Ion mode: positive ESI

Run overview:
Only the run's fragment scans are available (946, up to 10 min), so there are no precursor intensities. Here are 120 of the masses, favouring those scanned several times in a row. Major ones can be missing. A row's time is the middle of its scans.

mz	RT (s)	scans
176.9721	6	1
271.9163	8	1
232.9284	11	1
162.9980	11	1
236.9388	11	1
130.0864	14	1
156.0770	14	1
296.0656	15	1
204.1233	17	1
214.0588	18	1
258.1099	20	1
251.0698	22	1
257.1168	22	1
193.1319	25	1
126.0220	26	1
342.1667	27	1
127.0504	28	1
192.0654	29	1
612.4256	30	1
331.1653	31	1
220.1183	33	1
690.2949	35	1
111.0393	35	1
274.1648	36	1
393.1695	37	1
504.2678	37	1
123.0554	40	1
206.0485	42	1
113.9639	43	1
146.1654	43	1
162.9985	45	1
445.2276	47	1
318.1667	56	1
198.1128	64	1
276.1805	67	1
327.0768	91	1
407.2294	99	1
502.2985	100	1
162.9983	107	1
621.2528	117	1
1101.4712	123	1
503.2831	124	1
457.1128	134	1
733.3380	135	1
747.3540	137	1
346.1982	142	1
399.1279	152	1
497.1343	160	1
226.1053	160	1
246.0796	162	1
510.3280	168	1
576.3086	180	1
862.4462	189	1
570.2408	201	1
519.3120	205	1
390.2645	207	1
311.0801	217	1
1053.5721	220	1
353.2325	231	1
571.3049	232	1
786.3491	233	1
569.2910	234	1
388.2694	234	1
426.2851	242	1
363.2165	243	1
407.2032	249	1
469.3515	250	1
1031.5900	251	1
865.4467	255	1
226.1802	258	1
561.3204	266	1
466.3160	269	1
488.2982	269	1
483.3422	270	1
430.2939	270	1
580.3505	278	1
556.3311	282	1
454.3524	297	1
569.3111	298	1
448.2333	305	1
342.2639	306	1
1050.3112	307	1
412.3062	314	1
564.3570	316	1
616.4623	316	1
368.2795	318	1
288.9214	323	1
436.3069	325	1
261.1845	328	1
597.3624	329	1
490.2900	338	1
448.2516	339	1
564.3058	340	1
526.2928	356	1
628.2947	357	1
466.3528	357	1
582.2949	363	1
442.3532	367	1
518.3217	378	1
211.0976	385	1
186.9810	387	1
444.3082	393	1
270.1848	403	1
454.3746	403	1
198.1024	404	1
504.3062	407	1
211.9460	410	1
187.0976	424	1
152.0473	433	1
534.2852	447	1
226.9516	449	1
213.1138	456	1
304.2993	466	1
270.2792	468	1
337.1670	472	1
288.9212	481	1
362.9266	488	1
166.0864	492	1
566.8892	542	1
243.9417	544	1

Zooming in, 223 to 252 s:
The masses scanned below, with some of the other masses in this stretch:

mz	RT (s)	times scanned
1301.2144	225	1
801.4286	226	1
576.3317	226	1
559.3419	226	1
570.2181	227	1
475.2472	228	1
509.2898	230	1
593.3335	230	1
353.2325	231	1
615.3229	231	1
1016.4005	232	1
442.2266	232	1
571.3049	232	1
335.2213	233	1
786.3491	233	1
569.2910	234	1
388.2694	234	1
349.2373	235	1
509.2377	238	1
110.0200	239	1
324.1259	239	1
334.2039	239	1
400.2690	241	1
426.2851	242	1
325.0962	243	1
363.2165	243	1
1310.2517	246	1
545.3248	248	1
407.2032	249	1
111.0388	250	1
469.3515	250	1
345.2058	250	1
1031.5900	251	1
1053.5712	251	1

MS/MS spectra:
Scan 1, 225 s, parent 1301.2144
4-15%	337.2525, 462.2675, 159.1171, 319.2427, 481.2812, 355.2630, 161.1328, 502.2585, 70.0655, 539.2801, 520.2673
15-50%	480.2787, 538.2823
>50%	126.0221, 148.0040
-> Low-mass fragments fit 161.1328 C12H17+, 159.1171 C12H15+, 70.0655 C4H8N+.

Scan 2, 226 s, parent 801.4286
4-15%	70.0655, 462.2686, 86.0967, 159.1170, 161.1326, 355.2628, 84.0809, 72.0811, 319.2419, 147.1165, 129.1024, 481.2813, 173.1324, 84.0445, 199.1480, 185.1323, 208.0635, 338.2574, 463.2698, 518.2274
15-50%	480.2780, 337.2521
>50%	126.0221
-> Low-mass fragments fit 161.1326 C12H17+, 159.1170 C12H15+, 86.0967 C5H12N+, 84.0809 C5H10N+, 70.0655 C4H8N+.

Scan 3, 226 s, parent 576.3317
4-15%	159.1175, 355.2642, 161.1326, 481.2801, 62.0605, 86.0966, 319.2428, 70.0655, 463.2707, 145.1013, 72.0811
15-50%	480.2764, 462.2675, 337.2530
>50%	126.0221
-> Low-mass fragments fit 161.1326 C12H17+, 159.1175 C12H15+, 86.0966 C5H12N+, 70.0655 C4H8N+, 62.0605 C2H8NO+.

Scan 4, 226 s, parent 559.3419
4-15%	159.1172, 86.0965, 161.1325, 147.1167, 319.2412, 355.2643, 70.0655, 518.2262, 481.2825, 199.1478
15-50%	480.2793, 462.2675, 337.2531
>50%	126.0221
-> Tentative composition C28H51N2O7S+. (p = 0.59).
Structure candidates for C28H47NO7S [M+NH4]+, most likely first:
  CC(CCC(=O)NCCS(=O)(=O)O)C1CCC2C3C(=O)CC4CC(OCCO)CCC4(C)C3CCC12C (in silico) (0.11)
  other (0.89)

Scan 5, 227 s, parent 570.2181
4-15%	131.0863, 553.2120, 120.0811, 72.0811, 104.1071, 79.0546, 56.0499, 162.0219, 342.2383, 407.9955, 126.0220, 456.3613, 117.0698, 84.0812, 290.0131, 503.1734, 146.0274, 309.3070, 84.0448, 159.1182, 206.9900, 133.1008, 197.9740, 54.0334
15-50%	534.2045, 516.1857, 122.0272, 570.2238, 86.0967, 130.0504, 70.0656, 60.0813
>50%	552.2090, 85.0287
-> Formula only (level 4): C27H30F2N7O3P, [M+H]+.

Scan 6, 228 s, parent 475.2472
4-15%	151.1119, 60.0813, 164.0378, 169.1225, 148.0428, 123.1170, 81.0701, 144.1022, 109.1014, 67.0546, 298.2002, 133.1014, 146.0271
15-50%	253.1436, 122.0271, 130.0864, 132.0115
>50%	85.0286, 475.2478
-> Ion C22H39N2O7S+, likely [M+H]+ of C22H38N2O7S; structure open. (p = 0.77).
Structure candidates for C22H38N2O7S [M+H]+, most likely first:
  CCCCCC=CC(CC(=O)OC(CC(=O)[O-])C[N+](C)(C)C)SCC(NC(C)=O)C(=O)O (in silico) (0.11)
  CCCCCC=CC(CC(=O)OC(CCC(=O)[O-])[N+](C)(C)C)SCC(NC(C)=O)C(=O)O (in silico) (0.05)
  other (0.84)

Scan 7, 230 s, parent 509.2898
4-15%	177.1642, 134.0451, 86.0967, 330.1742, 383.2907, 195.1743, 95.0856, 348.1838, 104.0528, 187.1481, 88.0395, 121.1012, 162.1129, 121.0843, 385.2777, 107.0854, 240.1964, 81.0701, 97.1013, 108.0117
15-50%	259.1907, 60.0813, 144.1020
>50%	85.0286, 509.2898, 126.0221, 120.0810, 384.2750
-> Ion C23H45N2O8S+, likely [M+H]+ of C23H44N2O8S; structure open. (p = 0.90). Class: Fatty Acyls. A better scan would help confirm this.
Structure candidates for C23H44N2O8S [M+H]+, most likely first:
  C[N+](C)(C)CC(CC(=O)[O-])OC(=O)CCCCCCCCCCCCC(=O)NCCS(=O)(=O)O (in silico) (0.18)
  other (0.82)

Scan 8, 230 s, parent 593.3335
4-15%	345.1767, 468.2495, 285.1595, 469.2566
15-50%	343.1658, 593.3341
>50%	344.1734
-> Ion C33H45N4O6+, likely [M+H]+ of C33H44N4O6; structure open. (p = 0.74).
Structure candidates for C33H44N4O6 [M+H]+, most likely first:
  CCC1=C(C)C(Cc2[nH]c(C=C3N=C(CC4NC(=O)C(C)C4CC)C(C)=C3CCC(=O)O)c(CCC(=O)O)c2C)NC1=O (in silico) (0.16)
  other (0.84)

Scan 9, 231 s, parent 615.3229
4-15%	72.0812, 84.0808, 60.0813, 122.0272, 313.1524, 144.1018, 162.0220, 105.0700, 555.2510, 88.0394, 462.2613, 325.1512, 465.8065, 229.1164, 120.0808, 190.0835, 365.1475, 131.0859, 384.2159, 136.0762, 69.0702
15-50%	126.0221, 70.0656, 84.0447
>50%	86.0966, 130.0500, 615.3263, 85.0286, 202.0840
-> Low-mass fragments fit 130.0500 C5H8NO3+, 86.0966 C5H12N+, 85.0286 C4H5O2+, 84.0447 C4H6NO+, 70.0656 C4H8N+. Commonly read as 86.0966 (leucine or isoleucine immonium), 85.0286 (the acylcarnitine marker), 84.0447 (glutamate or glutamine fragment), though other structures fit.

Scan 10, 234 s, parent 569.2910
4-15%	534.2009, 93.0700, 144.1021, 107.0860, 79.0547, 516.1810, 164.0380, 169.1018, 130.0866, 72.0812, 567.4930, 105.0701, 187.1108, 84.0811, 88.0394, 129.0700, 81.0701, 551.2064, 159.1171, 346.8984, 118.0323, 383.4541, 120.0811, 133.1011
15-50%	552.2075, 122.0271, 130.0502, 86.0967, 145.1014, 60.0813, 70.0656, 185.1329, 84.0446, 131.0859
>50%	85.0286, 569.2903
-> Low-mass fragments fit 145.1014 C11H13+, 130.0502 C5H8NO3+, 86.0967 C5H12N+, 85.0286 C4H5O2+, 60.0813 C3H10N+. Commonly read as 86.0967 (leucine or isoleucine immonium), 85.0286 (the acylcarnitine marker), though other structures fit.

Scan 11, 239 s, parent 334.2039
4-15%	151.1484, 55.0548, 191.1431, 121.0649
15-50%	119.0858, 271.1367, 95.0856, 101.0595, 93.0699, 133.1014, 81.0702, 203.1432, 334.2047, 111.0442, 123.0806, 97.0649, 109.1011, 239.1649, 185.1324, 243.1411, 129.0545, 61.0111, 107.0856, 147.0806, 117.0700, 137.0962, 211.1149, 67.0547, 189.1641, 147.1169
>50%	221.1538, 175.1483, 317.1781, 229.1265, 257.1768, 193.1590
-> Ion formula C16H32NO4S+; adduct and structure open. (p = 0.97)

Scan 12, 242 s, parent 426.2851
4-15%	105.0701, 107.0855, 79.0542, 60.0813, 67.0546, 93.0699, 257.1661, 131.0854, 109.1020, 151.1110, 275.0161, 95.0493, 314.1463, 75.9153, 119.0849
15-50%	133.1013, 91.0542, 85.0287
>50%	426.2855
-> [M+H]+ of CAR 16:3;O2, C23H39NO6 (rule-based lipid annotation). The places of the oxygens and of any double bond are not determined.

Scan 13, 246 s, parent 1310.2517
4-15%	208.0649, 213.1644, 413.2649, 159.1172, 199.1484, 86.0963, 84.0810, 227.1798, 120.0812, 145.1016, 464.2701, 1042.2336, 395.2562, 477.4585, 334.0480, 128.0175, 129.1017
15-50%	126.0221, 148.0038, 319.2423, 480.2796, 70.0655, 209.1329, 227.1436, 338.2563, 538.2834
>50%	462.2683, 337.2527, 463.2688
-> Low-mass fragments fit 159.1172 C12H15+, 120.0812 C8H10N+, 86.0963 C5H12N+, 84.0810 C5H10N+, 70.0655 C4H8N+. Commonly read as 70.0655 (proline immonium), though other structures fit.

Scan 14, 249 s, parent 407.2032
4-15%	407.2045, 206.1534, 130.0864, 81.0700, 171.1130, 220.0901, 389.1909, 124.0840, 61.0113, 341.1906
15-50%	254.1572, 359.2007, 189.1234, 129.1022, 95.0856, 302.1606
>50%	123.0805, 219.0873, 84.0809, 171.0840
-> Ion C18H35N2O4S2+, likely [M+H]+ of C18H34N2O4S2; structure open. (p = 0.93). Class: Carboxylic acids and derivatives.
Structure candidates for C18H34N2O4S2 [M+H]+, most likely first:
  CSCCC(CCCCC(=O)NCCCCC(NC(C)=O)C(=O)O)SC (in silico) (0.12)
  other (0.88)

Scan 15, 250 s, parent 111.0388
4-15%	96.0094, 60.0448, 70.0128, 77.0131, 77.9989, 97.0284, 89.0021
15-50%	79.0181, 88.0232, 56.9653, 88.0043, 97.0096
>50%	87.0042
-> Low-mass fragments fit 60.0448 C2H6NO+.

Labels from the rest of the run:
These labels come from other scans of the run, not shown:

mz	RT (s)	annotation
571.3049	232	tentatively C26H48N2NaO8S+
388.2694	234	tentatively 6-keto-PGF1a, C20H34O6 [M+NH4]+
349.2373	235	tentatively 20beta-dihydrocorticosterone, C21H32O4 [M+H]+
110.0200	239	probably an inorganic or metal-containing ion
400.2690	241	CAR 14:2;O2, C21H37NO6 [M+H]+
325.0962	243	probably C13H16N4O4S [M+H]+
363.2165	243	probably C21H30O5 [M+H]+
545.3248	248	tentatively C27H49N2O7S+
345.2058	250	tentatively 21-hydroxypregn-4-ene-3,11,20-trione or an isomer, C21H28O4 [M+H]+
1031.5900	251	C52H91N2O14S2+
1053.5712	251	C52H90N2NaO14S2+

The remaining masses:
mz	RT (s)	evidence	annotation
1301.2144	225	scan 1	no label
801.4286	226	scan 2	no label
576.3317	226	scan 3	no label
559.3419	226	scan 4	tentatively C28H51N2O7S+
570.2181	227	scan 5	probably C27H30F2N7O3P [M+H]+
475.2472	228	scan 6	probably C22H38N2O7S [M+H]+
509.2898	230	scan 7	probably C23H44N2O8S [M+H]+
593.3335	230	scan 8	probably C33H44N4O6 [M+H]+
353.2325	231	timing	probably [M+H-H2O]+ of the molecule that gives 388.2694 (tentatively 6-keto-PGF1a)
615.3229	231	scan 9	no label
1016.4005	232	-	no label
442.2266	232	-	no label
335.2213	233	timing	probably [M+H-2H2O]+ of the molecule that gives 388.2694 (tentatively 6-keto-PGF1a)
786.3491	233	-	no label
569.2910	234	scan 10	no label
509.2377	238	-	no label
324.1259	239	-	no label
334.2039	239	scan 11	C16H32NO4S+
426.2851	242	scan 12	CAR 16:3;O2, C23H39NO6 [M+H]+
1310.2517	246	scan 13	no label
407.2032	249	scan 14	probably C18H34N2O4S2 [M+H]+
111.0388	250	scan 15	no label
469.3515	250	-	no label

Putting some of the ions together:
- At 234 s, 3 masses probably come from one molecule, tentatively 6-keto-PGF1a (C20H34O6): 388.2694 [M+NH4]+, 353.2325 [M+H-H2O]+ and 335.2213 [M+H-2H2O]+.